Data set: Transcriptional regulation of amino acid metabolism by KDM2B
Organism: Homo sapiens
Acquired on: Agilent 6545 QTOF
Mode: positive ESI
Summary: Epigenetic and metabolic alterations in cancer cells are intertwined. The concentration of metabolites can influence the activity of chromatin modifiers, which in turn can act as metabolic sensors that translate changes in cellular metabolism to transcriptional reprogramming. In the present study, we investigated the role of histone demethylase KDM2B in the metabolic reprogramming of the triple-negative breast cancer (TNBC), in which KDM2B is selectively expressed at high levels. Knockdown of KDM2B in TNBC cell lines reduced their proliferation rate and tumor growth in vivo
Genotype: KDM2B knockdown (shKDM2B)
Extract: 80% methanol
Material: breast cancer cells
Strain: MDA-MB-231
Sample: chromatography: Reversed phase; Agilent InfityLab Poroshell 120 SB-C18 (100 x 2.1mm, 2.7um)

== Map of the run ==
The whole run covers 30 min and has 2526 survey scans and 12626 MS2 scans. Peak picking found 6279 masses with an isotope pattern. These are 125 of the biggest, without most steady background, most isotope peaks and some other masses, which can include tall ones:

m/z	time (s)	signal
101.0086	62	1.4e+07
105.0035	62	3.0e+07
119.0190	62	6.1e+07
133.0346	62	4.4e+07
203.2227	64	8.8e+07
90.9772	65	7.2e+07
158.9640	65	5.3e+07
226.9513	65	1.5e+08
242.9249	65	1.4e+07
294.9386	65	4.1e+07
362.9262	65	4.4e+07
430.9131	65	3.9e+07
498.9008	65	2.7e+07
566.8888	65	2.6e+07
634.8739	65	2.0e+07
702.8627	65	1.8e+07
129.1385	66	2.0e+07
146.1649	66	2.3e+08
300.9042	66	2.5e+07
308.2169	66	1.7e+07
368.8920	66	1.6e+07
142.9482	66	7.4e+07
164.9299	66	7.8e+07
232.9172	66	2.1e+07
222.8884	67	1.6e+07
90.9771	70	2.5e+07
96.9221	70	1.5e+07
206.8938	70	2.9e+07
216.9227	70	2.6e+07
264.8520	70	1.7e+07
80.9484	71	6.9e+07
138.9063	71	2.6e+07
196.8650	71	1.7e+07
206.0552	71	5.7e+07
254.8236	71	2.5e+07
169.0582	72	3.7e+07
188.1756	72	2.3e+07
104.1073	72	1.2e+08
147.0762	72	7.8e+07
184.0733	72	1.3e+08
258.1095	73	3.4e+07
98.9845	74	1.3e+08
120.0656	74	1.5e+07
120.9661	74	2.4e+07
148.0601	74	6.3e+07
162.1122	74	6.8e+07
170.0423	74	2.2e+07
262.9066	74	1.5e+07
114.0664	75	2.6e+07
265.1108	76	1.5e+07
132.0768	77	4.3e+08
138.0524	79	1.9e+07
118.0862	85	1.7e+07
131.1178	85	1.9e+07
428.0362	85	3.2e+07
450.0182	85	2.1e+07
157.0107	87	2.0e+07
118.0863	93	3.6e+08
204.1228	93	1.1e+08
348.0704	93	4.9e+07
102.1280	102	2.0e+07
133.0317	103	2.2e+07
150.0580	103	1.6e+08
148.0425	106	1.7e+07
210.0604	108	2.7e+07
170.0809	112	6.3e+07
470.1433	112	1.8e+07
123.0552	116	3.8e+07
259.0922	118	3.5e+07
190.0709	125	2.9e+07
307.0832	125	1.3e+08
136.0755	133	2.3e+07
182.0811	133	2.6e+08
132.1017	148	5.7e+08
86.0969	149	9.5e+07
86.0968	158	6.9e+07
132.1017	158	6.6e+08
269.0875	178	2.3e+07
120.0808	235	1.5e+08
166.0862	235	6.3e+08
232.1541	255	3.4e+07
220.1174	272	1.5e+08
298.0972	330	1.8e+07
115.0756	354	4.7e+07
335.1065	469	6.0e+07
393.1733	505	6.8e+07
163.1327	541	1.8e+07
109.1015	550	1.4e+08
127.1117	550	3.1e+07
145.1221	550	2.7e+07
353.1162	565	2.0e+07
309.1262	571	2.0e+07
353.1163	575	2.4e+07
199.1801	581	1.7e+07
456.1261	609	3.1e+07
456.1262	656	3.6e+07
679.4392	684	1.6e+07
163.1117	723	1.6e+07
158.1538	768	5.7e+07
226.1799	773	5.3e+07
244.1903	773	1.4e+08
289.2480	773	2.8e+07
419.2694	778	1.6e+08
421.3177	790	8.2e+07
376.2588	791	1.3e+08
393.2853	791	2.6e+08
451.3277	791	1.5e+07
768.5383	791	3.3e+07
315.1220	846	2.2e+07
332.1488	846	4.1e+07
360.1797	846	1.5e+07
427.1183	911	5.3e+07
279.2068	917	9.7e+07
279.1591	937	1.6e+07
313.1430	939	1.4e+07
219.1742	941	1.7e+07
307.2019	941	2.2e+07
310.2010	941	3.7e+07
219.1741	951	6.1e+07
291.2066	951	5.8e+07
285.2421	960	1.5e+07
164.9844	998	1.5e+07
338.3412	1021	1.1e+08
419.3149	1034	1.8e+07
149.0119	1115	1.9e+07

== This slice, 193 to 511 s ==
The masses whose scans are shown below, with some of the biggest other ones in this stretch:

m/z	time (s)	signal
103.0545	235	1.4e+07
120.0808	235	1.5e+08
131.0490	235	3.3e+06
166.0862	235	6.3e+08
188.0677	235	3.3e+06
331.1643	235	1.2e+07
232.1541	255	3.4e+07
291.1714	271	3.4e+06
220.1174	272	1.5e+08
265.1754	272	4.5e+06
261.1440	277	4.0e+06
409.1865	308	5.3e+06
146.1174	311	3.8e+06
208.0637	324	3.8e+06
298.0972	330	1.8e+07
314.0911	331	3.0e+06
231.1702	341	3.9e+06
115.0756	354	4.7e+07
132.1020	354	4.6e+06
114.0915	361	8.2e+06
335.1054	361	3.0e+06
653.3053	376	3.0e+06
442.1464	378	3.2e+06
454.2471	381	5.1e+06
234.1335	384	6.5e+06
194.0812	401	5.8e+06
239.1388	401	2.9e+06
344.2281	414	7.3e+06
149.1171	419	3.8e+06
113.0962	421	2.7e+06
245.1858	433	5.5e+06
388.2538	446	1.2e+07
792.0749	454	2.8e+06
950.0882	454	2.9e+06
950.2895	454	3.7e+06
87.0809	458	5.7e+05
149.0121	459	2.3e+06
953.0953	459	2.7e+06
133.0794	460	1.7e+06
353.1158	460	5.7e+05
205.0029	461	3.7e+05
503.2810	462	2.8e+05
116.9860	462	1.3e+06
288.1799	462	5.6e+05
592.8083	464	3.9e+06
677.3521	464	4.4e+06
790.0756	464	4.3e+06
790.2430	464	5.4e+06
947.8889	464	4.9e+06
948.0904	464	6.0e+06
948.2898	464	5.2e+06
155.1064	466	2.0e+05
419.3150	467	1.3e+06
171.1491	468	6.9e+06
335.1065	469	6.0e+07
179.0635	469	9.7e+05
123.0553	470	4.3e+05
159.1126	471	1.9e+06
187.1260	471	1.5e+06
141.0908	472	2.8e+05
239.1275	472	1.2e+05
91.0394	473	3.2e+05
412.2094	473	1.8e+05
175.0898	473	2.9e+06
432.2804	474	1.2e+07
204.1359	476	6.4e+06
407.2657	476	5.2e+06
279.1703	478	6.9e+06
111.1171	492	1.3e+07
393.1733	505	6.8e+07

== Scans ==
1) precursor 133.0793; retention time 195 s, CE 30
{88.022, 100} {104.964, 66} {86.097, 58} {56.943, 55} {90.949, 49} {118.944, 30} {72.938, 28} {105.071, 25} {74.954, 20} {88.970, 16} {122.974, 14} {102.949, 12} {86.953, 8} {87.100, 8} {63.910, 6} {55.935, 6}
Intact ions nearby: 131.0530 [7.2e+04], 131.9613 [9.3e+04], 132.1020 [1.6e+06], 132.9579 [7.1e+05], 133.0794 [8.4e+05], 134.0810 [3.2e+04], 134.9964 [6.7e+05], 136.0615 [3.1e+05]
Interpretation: Tentative composition C5H13N2S+. Some main peaks are unassigned, so the spectrum may be mixed.

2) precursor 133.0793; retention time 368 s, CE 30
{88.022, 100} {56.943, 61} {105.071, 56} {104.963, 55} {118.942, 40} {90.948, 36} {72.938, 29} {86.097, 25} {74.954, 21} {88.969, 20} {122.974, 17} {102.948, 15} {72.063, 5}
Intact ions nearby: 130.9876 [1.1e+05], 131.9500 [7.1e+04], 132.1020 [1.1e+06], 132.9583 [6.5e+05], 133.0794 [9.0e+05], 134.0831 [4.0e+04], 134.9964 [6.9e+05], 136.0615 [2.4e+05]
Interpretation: Tentative composition C5H13N2S+. Some main peaks are unassigned, so the spectrum may be mixed.

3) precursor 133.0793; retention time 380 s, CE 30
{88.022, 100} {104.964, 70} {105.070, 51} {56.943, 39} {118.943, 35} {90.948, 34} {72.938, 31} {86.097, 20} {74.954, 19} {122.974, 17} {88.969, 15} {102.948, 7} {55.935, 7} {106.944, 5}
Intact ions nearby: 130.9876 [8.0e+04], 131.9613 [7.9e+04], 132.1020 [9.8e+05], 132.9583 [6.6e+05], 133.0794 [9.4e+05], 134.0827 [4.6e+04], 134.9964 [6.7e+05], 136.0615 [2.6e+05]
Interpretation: Tentative composition C5H13N2S+. Some main peaks are unassigned, so the spectrum may be mixed.

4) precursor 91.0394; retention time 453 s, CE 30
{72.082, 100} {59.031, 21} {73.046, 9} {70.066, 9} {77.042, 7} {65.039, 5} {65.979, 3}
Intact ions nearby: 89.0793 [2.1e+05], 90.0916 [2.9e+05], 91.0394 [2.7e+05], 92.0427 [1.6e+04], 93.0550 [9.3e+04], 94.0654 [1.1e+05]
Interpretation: Formula: undetermined. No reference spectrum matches.

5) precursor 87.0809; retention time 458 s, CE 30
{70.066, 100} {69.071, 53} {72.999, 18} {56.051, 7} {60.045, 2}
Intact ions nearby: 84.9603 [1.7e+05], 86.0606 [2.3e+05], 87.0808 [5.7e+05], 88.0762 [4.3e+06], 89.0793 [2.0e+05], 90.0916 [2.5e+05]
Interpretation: Precursor loses H2O to 69.071. Fragments with one fitting formula: 69.071 C5H9+. Formula: undetermined. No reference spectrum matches.

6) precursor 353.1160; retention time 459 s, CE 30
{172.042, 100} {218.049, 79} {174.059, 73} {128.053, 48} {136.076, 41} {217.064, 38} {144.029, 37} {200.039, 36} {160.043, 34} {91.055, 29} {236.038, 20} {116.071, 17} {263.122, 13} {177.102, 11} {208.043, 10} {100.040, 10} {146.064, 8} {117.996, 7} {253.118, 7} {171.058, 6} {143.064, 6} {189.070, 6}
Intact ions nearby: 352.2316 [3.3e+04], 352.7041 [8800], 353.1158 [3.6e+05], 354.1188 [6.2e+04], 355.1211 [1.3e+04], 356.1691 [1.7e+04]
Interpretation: C16H21N2O5S+; most likely C16H20N2O5S as [M+H]+. No structure assigned.
Ranked candidates for C16H20N2O5S [M+H]+: Benzylpenicilloic acid, CC1(C)SC(C(NC(=O)Cc2ccccc2)C(=O)O)NC1C(=O)O, p=0.43 | CC1(C)C(C(=O)O)N2C(=O)C(NC(=O)Cc3ccccc3)C2[SH]1O, p=0.10 | CC(C)(S)C(NC=C(NC(=O)Cc1ccccc1)C(=O)O)C(=O)O, p=0.03 | something else, p=0.44
Peak formulas, by exact mass: m/z 91.055 C7H7+ | m/z 100.040 C4H6NO2+ | m/z 116.071 C5H10NO2+ | m/z 117.996 C3H4NO2S+ | m/z 128.053 C6H10NS+ | m/z 136.076 C8H10NO+ | m/z 143.064 C6H11N2S+ | m/z 144.029 C5H6NO4+ | m/z 146.064 C6H12NOS+ | m/z 160.043 C6H10NO2S+ | m/z 174.059 C7H12NO2S+ | m/z 200.039 C8H10NO3S+ | m/z 208.043 C10H10NO2S+ | m/z 218.049 C8H12NO4S+ | m/z 236.038 C11H10NO3S+ | m/z 263.122 C14H19N2OS+

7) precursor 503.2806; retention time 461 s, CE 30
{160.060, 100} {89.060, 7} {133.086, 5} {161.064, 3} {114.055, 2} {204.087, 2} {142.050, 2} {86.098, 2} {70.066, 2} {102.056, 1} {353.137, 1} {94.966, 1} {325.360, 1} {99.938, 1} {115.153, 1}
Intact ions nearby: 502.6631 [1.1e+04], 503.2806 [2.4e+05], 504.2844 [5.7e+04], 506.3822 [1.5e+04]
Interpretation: Fragments with one fitting formula: 133.086 C6H13O3+, 89.060 C4H9O2+. Formula: undetermined. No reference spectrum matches.

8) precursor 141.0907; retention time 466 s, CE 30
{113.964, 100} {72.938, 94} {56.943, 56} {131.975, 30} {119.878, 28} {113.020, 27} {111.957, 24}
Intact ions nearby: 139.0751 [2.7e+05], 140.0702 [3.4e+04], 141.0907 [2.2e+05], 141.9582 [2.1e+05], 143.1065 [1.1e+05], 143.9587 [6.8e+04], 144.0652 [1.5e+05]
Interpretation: Tentative composition C8H13O2+. Some main peaks are unassigned, so the spectrum may be mixed.

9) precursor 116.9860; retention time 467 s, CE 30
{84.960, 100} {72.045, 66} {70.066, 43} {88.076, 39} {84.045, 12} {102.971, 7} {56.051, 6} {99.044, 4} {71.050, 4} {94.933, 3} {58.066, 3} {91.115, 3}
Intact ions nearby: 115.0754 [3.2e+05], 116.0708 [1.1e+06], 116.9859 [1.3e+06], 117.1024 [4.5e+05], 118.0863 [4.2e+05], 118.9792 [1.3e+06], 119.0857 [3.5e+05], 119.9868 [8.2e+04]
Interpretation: Precursor loses CH4O to 84.960. Formula: undetermined. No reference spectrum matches.

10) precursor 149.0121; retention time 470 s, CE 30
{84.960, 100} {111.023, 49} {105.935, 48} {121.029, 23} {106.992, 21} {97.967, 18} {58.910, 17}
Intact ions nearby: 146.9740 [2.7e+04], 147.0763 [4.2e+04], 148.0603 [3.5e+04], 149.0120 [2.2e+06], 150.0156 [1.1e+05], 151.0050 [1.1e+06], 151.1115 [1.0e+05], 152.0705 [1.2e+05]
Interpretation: Reads as inorganic or metal-containing ion. This scan alone may not settle the call.

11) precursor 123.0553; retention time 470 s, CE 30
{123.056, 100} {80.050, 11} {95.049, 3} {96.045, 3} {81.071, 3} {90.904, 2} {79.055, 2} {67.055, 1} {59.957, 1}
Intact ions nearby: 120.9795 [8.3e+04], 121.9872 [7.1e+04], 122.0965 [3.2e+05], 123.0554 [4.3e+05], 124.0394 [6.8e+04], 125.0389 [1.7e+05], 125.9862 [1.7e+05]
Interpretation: [M+H]+ of C6H6N2O; probably Nicotinamide, NC(=O)c1cccnc1 or a near isomer. Likely class: Pyridines and derivatives.
Ranked candidates for C6H6N2O [M+H]+: Nicotinamide, NC(=O)c1cccnc1, p=0.44 | Isonicotinamide, NC(=O)c1ccncc1, p=0.05 | something else, p=0.51
Peak formulas, by exact mass: m/z 67.055 C5H7+ | m/z 80.050 C5H6N+ | m/z 96.045 C5H6NO+ | m/z 123.056 C6H7N2O+ (precursor)

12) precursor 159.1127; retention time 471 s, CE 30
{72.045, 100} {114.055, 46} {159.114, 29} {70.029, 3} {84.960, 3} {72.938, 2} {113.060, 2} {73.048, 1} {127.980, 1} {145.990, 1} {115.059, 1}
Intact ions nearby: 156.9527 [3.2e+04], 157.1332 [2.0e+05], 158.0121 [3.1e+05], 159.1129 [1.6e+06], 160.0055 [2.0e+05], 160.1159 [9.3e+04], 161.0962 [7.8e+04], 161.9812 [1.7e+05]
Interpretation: [M+H]+ of C7H14N2O2; best candidate, uncertain: N,N-dimethylmorpholine-4-carboxamide, CN(C)C(=O)N1CCOCC1. Likely class: Oxazinanes.
Ranked candidates for C7H14N2O2 [M+H]+: N,N-dimethylmorpholine-4-carboxamide, CN(C)C(=O)N1CCOCC1, p=0.63 | something else, p=0.37
Peak formulas, by exact mass: m/z 72.045 C3H6NO+ | m/z 114.055 C5H8NO2+ | m/z 159.114 C7H15N2O2+ (precursor)

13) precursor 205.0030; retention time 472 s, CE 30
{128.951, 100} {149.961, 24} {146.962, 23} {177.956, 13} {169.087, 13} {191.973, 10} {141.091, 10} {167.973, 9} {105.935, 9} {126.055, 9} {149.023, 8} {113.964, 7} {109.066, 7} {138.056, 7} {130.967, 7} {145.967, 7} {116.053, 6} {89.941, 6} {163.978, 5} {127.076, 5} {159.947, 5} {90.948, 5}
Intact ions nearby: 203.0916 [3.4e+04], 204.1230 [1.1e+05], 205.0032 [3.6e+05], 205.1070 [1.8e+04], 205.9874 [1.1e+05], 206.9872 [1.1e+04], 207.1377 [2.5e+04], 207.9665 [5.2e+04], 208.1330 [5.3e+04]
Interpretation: Reads as inorganic or metal-containing ion.

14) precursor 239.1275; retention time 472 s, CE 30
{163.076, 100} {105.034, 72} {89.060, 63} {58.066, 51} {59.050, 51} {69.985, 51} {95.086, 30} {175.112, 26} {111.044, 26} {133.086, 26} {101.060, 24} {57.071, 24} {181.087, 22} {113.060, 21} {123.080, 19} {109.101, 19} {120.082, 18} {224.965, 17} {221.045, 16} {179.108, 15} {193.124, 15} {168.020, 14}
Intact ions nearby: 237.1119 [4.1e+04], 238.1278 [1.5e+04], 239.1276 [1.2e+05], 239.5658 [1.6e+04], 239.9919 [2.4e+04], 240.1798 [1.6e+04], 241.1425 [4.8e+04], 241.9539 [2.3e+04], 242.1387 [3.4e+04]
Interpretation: Precursor loses CH2O2 to 193.124, C2H4O2 to 179.108, CH2O2 + H2O to 175.112. Fragments with one fitting formula: 133.086 C6H13O3+, 113.060 C6H9O2+, 111.044 C6H7O2+, 109.101 C8H13+, 101.060 C5H9O2+, 95.086 C7H11+, 89.060 C4H9O2+, 58.066 C3H8N+. Possible markers: 133.086 (polyethylene glycol unit), 89.060 (polyethylene glycol unit). Formula: undetermined. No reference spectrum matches.

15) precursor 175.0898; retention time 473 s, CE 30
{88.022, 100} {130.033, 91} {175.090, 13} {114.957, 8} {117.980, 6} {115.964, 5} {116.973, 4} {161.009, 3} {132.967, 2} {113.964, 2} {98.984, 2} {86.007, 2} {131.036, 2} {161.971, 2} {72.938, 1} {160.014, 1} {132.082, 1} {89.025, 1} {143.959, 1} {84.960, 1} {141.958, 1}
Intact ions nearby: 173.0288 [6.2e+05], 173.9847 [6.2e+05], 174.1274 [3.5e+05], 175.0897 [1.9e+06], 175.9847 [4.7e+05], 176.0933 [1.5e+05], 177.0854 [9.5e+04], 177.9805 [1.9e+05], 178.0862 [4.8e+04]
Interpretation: C7H15N2OS+; most likely C7H14N2OS as [M+H]+. No structure assigned.
Ranked candidates for C7H14N2OS [M+H]+: N,N-dimethylmorpholine-4-carbothioamide, CN(C)C(=S)N1CCOCC1, p=0.37 | something else, p=0.63
Peak formulas, by exact mass: m/z 88.022 C3H6NS+ | m/z 130.033 C5H8NOS+ | m/z 175.090 C7H15N2OS+ (precursor)

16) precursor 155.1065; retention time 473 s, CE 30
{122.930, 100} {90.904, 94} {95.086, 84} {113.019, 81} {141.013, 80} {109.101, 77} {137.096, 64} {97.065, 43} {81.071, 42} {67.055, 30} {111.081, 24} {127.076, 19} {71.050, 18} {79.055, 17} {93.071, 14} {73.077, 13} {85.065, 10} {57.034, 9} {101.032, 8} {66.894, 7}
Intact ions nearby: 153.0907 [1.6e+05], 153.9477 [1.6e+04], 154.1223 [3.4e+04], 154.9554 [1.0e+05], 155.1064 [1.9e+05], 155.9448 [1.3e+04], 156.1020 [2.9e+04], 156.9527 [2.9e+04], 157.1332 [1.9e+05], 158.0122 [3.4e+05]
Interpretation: C9H15O2+; most likely C9H14O2 as [M+H]+. No structure assigned.
Peak formulas, by exact mass: m/z 57.034 C3H5O+ | m/z 67.055 C5H7+ | m/z 71.050 C4H7O+ | m/z 79.055 C6H7+ | m/z 81.071 C6H9+ | m/z 85.065 C5H9O+ | m/z 93.071 C7H9+ | m/z 95.086 C7H11+ | m/z 97.065 C6H9O+ | m/z 109.101 C8H13+ | m/z 111.081 C7H11O+ | m/z 127.076 C7H11O2+ | m/z 137.096 C9H13O+

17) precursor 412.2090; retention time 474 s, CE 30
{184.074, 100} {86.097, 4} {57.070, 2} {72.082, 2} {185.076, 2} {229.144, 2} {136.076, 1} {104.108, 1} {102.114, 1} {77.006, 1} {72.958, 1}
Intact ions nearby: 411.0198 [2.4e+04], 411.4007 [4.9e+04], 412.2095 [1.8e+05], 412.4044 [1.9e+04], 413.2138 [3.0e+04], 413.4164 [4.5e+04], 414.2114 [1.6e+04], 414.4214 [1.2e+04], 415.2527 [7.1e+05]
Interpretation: Tentatively the lipid LPC 9:1;O (C17H34NO8P, [M+H]+).
Peak formulas, by exact mass: m/z 86.097 C5H12N+ | m/z 184.074 C5H15NO4P+

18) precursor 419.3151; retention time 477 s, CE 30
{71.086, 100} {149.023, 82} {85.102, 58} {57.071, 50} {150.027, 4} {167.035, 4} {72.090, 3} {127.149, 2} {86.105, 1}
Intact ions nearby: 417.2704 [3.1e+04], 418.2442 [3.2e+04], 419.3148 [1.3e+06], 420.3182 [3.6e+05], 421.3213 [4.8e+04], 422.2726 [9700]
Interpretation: Fragments with one fitting formula: 85.102 C6H13+, 71.086 C5H11+. Formula: undetermined. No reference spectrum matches.

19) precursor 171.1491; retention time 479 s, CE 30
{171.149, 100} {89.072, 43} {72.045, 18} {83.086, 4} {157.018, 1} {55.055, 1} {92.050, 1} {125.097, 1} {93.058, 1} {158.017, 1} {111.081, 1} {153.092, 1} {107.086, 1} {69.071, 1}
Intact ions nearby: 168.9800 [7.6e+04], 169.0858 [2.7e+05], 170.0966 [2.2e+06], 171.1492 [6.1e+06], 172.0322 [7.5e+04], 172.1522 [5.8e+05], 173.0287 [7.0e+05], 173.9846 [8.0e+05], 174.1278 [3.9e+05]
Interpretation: [M+H]+ of C9H18N2O; best candidate, uncertain: 3-Cyclohexyl-1,1-dimethylurea, CN(C)C(=O)NC1CCCCC1.
Ranked candidates for C9H18N2O [M+H]+: 3-Cyclohexyl-1,1-dimethylurea, CN(C)C(=O)NC1CCCCC1, p=0.66 | something else, p=0.34
Peak formulas, by exact mass: m/z 72.045 C3H6NO+ | m/z 83.086 C6H11+ | m/z 89.072 C3H9N2O+ | m/z 171.149 C9H19N2O+ (precursor)

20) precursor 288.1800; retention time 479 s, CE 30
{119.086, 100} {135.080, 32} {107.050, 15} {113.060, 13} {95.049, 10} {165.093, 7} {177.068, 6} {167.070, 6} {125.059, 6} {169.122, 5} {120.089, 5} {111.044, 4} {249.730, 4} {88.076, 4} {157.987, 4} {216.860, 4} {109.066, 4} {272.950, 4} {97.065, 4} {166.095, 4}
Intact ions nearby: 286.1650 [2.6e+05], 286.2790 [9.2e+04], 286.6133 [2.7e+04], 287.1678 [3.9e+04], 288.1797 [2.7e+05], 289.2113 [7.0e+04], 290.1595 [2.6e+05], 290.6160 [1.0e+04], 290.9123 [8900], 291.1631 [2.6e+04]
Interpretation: C14H26NO5+; most likely C14H22O5 as [M+NH4]+. No structure assigned.
Peak formulas, by exact mass: m/z 95.049 C6H7O+ | m/z 107.050 C7H7O+ | m/z 111.044 C6H7O2+ | m/z 113.060 C6H9O2+ | m/z 119.086 C9H11+ | m/z 125.059 C7H9O2+ | m/z 135.080 C9H11O+ | m/z 169.122 C10H17O2+

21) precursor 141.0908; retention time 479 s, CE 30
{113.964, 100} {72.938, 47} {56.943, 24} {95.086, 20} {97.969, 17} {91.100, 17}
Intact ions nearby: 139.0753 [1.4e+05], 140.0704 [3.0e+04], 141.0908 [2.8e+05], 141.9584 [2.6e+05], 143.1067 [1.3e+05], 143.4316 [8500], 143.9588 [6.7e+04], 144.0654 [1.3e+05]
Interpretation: Tentative composition C8H13O2+. Some main peaks are unassigned, so the spectrum may be mixed.

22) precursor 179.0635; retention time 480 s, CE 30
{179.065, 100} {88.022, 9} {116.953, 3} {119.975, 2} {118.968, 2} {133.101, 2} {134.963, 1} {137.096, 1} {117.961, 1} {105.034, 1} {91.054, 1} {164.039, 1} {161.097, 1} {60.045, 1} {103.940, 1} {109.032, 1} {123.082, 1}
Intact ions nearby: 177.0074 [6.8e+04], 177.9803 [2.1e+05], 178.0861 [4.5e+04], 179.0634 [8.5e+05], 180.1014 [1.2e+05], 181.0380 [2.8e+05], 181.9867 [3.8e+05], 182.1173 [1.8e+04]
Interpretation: Reads as inorganic or metal-containing ion. This scan alone may not settle the call.

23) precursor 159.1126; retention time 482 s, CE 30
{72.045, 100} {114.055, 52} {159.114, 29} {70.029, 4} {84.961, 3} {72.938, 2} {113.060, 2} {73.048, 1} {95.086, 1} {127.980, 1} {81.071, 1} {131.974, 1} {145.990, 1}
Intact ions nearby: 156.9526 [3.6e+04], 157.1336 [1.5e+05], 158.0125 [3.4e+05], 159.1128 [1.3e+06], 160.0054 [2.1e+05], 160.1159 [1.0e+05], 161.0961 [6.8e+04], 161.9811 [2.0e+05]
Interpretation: [M+H]+ of C7H14N2O2; best candidate, uncertain: N,N-dimethylmorpholine-4-carboxamide, CN(C)C(=O)N1CCOCC1.
Ranked candidates for C7H14N2O2 [M+H]+: N,N-dimethylmorpholine-4-carboxamide, CN(C)C(=O)N1CCOCC1, p=0.55 | something else, p=0.45
Peak formulas, by exact mass: m/z 72.045 C3H6NO+ | m/z 114.055 C5H8NO2+ | m/z 159.114 C7H15N2O2+ (precursor)

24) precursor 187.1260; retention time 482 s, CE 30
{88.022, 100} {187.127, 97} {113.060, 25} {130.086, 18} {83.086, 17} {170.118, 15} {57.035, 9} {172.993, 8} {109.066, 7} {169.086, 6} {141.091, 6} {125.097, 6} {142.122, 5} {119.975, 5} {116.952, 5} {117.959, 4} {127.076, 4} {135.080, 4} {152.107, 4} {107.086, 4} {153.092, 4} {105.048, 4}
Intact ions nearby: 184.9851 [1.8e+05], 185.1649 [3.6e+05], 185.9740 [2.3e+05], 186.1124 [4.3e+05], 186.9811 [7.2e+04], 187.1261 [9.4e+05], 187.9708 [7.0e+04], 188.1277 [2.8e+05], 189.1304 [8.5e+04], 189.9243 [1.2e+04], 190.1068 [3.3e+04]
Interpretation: Fragments with one fitting formula: 83.086 C6H11+. Formula: undetermined. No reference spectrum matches.

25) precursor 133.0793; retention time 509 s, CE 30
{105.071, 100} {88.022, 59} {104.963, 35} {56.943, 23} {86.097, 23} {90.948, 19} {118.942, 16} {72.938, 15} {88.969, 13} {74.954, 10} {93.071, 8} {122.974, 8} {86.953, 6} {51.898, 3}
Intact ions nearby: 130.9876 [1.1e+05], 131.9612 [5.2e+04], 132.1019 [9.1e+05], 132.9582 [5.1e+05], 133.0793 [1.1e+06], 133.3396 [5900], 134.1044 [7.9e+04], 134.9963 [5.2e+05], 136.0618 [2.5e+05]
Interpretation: Tentative composition C5H13N2S+. Some main peaks are unassigned, so the spectrum may be mixed.

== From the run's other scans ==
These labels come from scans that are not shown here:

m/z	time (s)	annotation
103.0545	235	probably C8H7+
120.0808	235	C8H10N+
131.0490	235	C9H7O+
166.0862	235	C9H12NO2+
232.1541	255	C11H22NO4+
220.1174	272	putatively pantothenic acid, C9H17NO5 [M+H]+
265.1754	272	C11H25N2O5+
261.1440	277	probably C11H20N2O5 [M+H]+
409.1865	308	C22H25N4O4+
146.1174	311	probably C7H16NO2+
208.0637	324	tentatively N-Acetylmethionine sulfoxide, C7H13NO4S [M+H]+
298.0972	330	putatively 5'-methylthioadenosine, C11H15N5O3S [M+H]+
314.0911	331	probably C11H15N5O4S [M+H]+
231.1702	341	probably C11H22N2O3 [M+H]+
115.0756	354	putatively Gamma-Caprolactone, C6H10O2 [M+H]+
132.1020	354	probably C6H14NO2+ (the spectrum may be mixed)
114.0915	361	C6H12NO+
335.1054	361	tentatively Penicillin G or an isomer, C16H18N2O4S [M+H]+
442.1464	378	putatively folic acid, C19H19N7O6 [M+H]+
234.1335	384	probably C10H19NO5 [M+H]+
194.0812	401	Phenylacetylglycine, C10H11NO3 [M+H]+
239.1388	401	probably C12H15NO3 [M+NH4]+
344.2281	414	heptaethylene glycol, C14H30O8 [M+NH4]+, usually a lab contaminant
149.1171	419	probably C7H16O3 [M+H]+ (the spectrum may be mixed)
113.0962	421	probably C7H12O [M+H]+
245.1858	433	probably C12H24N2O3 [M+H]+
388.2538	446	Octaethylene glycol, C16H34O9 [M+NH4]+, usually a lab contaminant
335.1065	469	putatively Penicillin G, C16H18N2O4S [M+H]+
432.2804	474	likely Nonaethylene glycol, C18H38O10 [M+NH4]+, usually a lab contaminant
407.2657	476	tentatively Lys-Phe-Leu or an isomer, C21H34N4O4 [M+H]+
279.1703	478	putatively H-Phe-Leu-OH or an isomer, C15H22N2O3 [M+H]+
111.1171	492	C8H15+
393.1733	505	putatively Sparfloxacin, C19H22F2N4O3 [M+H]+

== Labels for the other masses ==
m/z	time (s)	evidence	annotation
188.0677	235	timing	probably [M+Na]+ of the molecule that gives 166.0862 (C9H11NO2)
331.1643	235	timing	probably [2M+H]+ of the molecule that gives 166.0862 (C9H11NO2)
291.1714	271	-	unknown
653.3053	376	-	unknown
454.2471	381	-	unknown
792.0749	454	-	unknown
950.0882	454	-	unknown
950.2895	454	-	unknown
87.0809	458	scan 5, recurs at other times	unknown (perhaps background, or a peak's tail)
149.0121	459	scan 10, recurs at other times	probably an inorganic or metal-containing ion (perhaps background, or a peak's tail)
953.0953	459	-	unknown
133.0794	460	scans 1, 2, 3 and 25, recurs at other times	tentatively C5H13N2S+ (the spectrum may be mixed) (perhaps background, or a peak's tail)
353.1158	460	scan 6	probably C16H20N2O5S [M+H]+
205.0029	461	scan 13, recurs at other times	probably an inorganic or metal-containing ion (perhaps background, or a peak's tail)
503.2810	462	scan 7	unknown
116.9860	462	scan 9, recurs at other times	unknown (perhaps background, or a peak's tail)
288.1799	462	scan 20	probably C14H22O5 [M+NH4]+
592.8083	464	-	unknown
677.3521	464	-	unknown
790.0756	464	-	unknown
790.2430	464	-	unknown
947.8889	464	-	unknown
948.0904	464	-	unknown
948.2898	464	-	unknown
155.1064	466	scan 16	probably C9H14O2 [M+H]+
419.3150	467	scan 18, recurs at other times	unknown (perhaps background, or a peak's tail)
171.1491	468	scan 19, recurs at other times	tentatively 3-Cyclohexyl-1,1-dimethylurea, C9H18N2O [M+H]+ (perhaps background, or a peak's tail)
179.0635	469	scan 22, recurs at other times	probably an inorganic or metal-containing ion (perhaps background, or a peak's tail)
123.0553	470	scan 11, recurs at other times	likely Nicotinamide or an isomer, C6H6N2O [M+H]+ (perhaps background, or a peak's tail)
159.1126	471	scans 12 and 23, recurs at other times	tentatively N,N-dimethylmorpholine-4-carboxamide, C7H14N2O2 [M+H]+ (perhaps background, or a peak's tail)
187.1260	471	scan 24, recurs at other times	unknown (perhaps background, or a peak's tail)
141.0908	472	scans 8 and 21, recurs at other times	tentatively C8H13O2+ (the spectrum may be mixed) (perhaps background, or a peak's tail)
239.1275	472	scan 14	unknown
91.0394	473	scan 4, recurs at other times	unknown (perhaps background, or a peak's tail)
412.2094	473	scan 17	tentatively LPC 9:1;O, C17H34NO8P [M+H]+
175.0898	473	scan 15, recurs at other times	probably C7H14N2OS [M+H]+ (perhaps background, or a peak's tail)
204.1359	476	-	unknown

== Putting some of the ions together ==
- At 235 s, 3 masses probably come from one molecule, C9H11NO2: 166.0862 [M+H]+, 188.0677 [M+Na]+ and 331.1643 [2M+H]+.